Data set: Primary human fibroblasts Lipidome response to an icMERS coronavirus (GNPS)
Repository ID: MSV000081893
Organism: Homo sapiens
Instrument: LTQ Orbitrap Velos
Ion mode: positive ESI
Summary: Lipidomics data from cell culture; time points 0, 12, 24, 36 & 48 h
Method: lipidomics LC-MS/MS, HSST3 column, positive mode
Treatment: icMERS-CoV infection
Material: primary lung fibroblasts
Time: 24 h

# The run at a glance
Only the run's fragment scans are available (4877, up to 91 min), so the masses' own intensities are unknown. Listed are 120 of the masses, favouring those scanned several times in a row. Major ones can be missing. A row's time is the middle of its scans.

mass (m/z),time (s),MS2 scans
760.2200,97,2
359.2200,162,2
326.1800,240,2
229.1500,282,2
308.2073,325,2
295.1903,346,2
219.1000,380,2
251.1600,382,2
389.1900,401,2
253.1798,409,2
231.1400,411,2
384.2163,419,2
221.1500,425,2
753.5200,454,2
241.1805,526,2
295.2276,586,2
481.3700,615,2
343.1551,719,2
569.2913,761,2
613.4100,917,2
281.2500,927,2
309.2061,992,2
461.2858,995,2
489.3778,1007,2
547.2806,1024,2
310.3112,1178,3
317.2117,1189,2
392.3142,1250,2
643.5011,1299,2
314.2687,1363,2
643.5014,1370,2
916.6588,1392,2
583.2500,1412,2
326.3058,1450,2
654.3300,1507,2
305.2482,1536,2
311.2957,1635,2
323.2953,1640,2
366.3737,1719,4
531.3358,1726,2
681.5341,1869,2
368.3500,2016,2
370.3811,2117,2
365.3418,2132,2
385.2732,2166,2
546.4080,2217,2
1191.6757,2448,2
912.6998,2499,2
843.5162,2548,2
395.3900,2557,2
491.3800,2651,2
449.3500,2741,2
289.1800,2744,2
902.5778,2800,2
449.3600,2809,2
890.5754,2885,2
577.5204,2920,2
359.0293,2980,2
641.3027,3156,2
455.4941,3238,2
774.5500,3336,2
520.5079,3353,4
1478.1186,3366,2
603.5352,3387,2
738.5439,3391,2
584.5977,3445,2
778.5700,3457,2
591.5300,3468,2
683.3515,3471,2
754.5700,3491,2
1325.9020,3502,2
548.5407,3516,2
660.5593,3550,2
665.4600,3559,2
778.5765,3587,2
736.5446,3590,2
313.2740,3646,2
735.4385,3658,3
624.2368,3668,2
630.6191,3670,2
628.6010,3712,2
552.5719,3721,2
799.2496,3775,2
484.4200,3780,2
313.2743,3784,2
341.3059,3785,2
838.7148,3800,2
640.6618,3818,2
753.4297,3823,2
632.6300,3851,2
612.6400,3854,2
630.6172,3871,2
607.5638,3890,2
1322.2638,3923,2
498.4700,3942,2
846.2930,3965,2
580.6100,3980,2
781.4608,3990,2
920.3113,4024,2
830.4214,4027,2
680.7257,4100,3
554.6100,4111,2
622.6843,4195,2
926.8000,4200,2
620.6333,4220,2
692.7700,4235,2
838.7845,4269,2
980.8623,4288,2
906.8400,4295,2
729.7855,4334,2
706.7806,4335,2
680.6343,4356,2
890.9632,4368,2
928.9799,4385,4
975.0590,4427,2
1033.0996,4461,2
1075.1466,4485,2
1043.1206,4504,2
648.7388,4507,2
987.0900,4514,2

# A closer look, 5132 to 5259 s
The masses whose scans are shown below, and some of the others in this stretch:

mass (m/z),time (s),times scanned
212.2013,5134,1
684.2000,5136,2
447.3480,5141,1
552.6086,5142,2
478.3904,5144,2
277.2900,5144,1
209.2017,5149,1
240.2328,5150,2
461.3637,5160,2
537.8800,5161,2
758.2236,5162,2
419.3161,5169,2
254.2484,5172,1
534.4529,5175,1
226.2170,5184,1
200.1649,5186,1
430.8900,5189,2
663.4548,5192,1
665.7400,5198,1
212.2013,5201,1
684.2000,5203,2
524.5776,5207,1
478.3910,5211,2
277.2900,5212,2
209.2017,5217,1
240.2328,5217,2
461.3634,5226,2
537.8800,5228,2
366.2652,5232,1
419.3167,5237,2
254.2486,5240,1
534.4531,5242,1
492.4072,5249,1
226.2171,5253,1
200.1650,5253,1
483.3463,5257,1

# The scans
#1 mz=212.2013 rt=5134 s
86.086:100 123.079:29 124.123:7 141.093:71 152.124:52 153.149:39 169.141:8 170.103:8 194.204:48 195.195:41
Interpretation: Best ion formula, uncertain: C13H26NO+. This scan alone may not settle the call. Much of the strong signal is not assigned to this ion.

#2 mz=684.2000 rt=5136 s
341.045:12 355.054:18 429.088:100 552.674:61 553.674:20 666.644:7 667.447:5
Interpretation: Reads as siloxane background ion. This scan alone may not settle the call. Estimated probability 0.93.

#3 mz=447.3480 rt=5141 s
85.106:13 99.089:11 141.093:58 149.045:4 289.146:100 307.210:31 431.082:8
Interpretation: Best ion formula, uncertain: C28H47O4+. Much of the strong signal is not assigned to this ion.

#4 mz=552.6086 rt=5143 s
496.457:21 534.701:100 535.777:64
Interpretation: Best ion formula, uncertain: C37H78NO+.

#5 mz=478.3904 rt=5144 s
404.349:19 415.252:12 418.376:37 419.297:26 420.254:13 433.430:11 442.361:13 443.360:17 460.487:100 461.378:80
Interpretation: Best ion formula, uncertain: C29H52NO4+. This scan alone may not settle the call. Much of the strong signal is not assigned to this ion.

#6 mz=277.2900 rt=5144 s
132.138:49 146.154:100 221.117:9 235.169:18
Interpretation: No confident formula. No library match.

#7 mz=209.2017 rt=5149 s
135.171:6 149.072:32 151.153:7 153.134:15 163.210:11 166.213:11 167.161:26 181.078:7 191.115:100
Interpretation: The ion is C13H25N2+. This scan alone may not settle the call. Much of the strong signal is not assigned to this ion.

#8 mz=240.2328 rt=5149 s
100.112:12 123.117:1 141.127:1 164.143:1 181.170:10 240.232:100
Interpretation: Best ion formula, uncertain: C15H30NO+. Estimated probability 0.64.
Assigned peaks:
- 100.112 = C6H14N+
- 123.117 = C9H15+
- 141.127 = C9H17O+ loss of C6H13N
- 240.232 = C15H30NO+ (precursor)

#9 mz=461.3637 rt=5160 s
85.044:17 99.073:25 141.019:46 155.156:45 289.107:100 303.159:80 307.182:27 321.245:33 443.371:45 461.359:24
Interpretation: Best ion formula, uncertain: C29H49O4+. This scan alone may not settle the call. Much of the strong signal is not assigned to this ion.

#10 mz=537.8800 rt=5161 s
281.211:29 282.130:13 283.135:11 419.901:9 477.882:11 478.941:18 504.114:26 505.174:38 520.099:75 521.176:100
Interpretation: Reads as inorganic or metal-containing ion. This scan alone may not settle the call. Estimated probability 0.78.

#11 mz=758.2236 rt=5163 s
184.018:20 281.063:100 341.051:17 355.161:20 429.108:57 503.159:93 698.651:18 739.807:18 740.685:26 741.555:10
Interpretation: Reads as siloxane background ion. This scan alone may not settle the call. Estimated probability 0.93.

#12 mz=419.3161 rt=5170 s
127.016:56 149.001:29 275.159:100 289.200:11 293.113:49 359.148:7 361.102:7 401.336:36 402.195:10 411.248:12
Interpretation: Best ion formula, uncertain: C26H43O4+. Much of the strong signal is not assigned to this ion.

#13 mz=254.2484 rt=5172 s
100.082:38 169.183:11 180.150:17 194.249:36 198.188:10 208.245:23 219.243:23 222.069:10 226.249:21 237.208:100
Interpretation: Best ion formula, uncertain: C16H32NO+.

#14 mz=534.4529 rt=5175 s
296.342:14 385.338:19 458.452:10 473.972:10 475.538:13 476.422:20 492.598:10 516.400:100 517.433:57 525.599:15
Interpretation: Best ion formula, uncertain: C33H60NO4+. This scan alone may not settle the call.

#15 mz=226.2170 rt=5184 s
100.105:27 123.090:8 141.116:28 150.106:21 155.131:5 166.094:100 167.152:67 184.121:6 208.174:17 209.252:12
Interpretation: Best ion formula, uncertain: C14H28NO+. This ion alone may not settle the call. Much of the strong signal is not assigned to this ion.

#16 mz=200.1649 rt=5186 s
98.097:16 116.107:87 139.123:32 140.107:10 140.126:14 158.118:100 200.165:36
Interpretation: Ion C11H22NO2+, likely [M+H]+ of C11H21NO2; structure open. Estimated probability 0.74.
Assigned peaks:
- 98.097 = C6H12N+
- 116.107 = C6H14NO+ loss of C5H8O
- 140.107 = C8H14NO+ loss of C3H8O
- 158.118 = C8H16NO2+ loss of C3H6
- 200.165 = C11H22NO2+ (precursor)

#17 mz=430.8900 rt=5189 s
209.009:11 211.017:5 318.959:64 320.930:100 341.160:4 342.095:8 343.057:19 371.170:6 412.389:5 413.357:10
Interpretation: Reads as inorganic or metal-containing ion. This scan alone may not settle the call. Estimated probability 0.78.

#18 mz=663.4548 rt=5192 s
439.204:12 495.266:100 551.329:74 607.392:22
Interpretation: [M+H]+ of C42H63O4P; probably Tris(2,4-di-tert-butylphenyl)phosphate, CC(C)(C)c1ccc(OP(=O)(Oc2ccc(C(C)(C)C)cc2C(C)(C)C)Oc2ccc(C(C)(C)C)cc2C(C)(C)C)c(C(C)(C)C)c1 or a near isomer. Estimated probability 0.75. Class: Organic phosphoric acids and derivatives.
Assigned peaks:
- 439.204 = C26H32O4P+
- 495.266 = C30H40O4P+
- 551.329 = C34H48O4P+
- 607.392 = C38H56O4P+ loss of C4H8
Possible structures for C42H63O4P [M+H]+ (probability):
- Tris(2,4-di-tert-butylphenyl)phosphate, CC(C)(C)c1ccc(OP(=O)(Oc2ccc(C(C)(C)C)cc2C(C)(C)C)Oc2ccc(C(C)(C)C)cc2C(C)(C)C)c(C(C)(C)C)c1 (0.49)
- tris(3,5-ditert-butylphenyl) phosphate, CC(C)(C)c1cc(OP(=O)(Oc2cc(C(C)(C)C)cc(C(C)(C)C)c2)Oc2cc(C(C)(C)C)cc(C(C)(C)C)c2)cc(C(C)(C)C)c1 (0.04)
- not listed (0.47)

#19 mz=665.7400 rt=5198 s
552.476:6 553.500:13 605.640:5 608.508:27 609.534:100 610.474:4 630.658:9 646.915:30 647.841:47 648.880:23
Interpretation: Reads as inorganic or metal-containing ion. This scan alone may not settle the call. Estimated probability 0.50.

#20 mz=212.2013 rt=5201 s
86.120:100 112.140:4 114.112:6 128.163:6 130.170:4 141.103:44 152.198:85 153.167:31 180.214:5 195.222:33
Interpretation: Best ion formula, uncertain: C13H26NO+. This scan alone may not settle the call. Much of the strong signal is not assigned to this ion.

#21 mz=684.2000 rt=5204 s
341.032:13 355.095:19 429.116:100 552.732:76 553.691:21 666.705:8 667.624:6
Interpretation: Reads as siloxane background ion. This scan alone may not settle the call. Estimated probability 0.93.

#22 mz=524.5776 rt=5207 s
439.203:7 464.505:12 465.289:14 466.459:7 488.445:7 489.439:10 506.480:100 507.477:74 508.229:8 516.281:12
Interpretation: Best ion formula, uncertain: C35H74NO+. This scan alone may not settle the call.

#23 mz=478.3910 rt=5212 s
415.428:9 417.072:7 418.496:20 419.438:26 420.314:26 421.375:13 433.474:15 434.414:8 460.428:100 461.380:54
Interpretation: Best ion formula, uncertain: C29H52NO4+. This scan alone may not settle the call. Much of the strong signal is not assigned to this ion.

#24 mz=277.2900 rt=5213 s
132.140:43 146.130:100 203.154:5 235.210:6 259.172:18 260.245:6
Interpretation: No confident formula. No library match.

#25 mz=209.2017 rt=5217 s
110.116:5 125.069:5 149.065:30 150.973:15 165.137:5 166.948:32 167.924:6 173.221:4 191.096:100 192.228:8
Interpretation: The ion is C13H25N2+. This scan alone may not settle the call. Much of the strong signal is not assigned to this ion.

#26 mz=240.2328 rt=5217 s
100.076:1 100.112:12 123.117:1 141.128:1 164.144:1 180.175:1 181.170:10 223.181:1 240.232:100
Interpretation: Best ion formula, uncertain: C15H30NO+. Estimated probability 0.64.
Assigned peaks:
- 100.076 = C5H10NO+
- 100.112 = C6H14N+
- 123.117 = C9H15+
- 141.128 = C9H17O+ loss of C6H13N
- 180.175 = C12H22N+ loss of C3H8O
- 240.232 = C15H30NO+ (precursor)

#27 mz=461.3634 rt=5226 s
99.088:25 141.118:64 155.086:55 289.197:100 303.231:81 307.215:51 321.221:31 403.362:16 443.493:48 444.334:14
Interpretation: The ion is C29H49O4+. This scan alone may not settle the call. Much of the strong signal is not assigned to this ion.

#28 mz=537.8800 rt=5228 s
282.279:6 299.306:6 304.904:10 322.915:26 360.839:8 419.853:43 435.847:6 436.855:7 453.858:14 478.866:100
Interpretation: Reads as inorganic or metal-containing ion. Estimated probability 0.80.

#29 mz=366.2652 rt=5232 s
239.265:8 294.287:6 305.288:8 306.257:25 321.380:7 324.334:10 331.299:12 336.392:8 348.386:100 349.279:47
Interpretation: Best ion formula, uncertain: C21H36NO4+. This scan alone may not settle the call. Much of the strong signal is not assigned to this ion.

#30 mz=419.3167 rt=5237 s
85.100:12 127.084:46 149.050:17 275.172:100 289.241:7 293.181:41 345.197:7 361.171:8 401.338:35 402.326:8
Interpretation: Best ion formula, uncertain: C26H43O4+. This scan alone may not settle the call. Much of the strong signal is not assigned to this ion.

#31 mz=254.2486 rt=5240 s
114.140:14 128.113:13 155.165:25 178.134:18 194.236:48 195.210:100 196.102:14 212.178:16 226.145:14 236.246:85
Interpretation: Best ion formula, uncertain: C16H32NO+. Much of the strong signal is not assigned to this ion.

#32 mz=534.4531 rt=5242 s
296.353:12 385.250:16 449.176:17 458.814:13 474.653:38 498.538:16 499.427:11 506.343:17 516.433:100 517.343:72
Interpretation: Best ion formula, uncertain: C33H60NO4+.

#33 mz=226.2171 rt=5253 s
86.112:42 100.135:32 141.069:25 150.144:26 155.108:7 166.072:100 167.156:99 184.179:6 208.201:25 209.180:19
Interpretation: Best ion formula, uncertain: C14H28NO+. This ion alone may not settle the call. Much of the strong signal is not assigned to this ion.

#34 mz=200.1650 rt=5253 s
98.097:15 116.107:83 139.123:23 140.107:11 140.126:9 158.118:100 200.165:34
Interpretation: Ion C11H22NO2+, likely [M+H]+ of C11H21NO2; structure open. Estimated probability 0.74.
Assigned peaks:
- 98.097 = C6H12N+
- 116.107 = C6H14NO+ loss of C5H8O
- 140.107 = C8H14NO+ loss of C3H8O
- 158.118 = C8H16NO2+ loss of C3H6
- 200.165 = C11H22NO2+ (precursor)

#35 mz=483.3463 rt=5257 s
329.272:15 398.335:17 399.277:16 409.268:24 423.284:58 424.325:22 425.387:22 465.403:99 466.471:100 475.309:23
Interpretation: Best ion formula, uncertain: C29H48NaO4+. This ion alone may not settle the call.

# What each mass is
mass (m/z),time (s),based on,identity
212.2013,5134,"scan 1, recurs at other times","tentatively C13H26NO+ (the spectrum may be mixed) (perhaps background, or a peak's tail)"
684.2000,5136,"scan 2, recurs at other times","probably a siloxane background ion (perhaps background, or a peak's tail)"
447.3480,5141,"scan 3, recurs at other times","tentatively C28H47O4+ (the spectrum may be mixed) (perhaps background, or a peak's tail)"
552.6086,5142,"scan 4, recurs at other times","tentatively C37H78NO+ (perhaps background, or a peak's tail)"
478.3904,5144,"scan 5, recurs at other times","tentatively C29H52NO4+ (the spectrum may be mixed) (perhaps background, or a peak's tail)"
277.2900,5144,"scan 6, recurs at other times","unassigned (perhaps background, or a peak's tail)"
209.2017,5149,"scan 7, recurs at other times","probably C13H25N2+ (the spectrum may be mixed) (perhaps background, or a peak's tail)"
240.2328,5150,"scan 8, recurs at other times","tentatively C15H30NO+ (perhaps background, or a peak's tail)"
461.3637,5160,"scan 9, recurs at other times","tentatively C29H49O4+ (the spectrum may be mixed) (perhaps background, or a peak's tail)"
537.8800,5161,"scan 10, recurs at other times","probably an inorganic or metal-containing ion (perhaps background, or a peak's tail)"
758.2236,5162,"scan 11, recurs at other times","probably a siloxane background ion (perhaps background, or a peak's tail)"
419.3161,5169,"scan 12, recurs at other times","tentatively C26H43O4+ (the spectrum may be mixed) (perhaps background, or a peak's tail)"
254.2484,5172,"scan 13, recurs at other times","tentatively C16H32NO+ (perhaps background, or a peak's tail)"
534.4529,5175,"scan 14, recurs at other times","tentatively C33H60NO4+ (perhaps background, or a peak's tail)"
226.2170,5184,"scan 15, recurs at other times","tentatively C14H28NO+ (the spectrum may be mixed) (perhaps background, or a peak's tail)"
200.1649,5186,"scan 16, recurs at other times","probably C11H21NO2 [M+H]+ (perhaps background, or a peak's tail)"
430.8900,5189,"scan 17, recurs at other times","probably an inorganic or metal-containing ion (perhaps background, or a peak's tail)"
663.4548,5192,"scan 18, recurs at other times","likely Tris(2,4-di-tert-butylphenyl)phosphate or an isomer, C42H63O4P [M+H]+, usually a lab contaminant (perhaps background, or a peak's tail)"
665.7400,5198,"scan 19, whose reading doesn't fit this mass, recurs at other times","unassigned (perhaps background, or a peak's tail)"
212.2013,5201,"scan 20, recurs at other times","tentatively C13H26NO+ (the spectrum may be mixed) (perhaps background, or a peak's tail)"
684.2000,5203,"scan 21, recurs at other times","probably a siloxane background ion (perhaps background, or a peak's tail)"
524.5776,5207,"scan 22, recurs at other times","tentatively C35H74NO+ (perhaps background, or a peak's tail)"
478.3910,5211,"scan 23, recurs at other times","tentatively C29H52NO4+ (the spectrum may be mixed) (perhaps background, or a peak's tail)"
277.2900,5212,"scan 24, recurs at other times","unassigned (perhaps background, or a peak's tail)"
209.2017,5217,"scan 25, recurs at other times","probably C13H25N2+ (the spectrum may be mixed) (perhaps background, or a peak's tail)"
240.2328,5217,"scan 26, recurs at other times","tentatively C15H30NO+ (perhaps background, or a peak's tail)"
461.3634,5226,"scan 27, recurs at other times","probably C29H49O4+ (the spectrum may be mixed) (perhaps background, or a peak's tail)"
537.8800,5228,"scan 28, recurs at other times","probably an inorganic or metal-containing ion (perhaps background, or a peak's tail)"
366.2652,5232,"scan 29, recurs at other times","tentatively C21H36NO4+ (the spectrum may be mixed) (perhaps background, or a peak's tail)"
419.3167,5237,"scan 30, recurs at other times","tentatively C26H43O4+ (the spectrum may be mixed) (perhaps background, or a peak's tail)"
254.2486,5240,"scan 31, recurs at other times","tentatively C16H32NO+ (the spectrum may be mixed) (perhaps background, or a peak's tail)"
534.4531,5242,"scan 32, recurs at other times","tentatively C33H60NO4+ (perhaps background, or a peak's tail)"
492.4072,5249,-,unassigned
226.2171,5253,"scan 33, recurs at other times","tentatively C14H28NO+ (the spectrum may be mixed) (perhaps background, or a peak's tail)"
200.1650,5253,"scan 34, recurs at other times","probably C11H21NO2 [M+H]+ (perhaps background, or a peak's tail)"
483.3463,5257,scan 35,tentatively C29H48NaO4+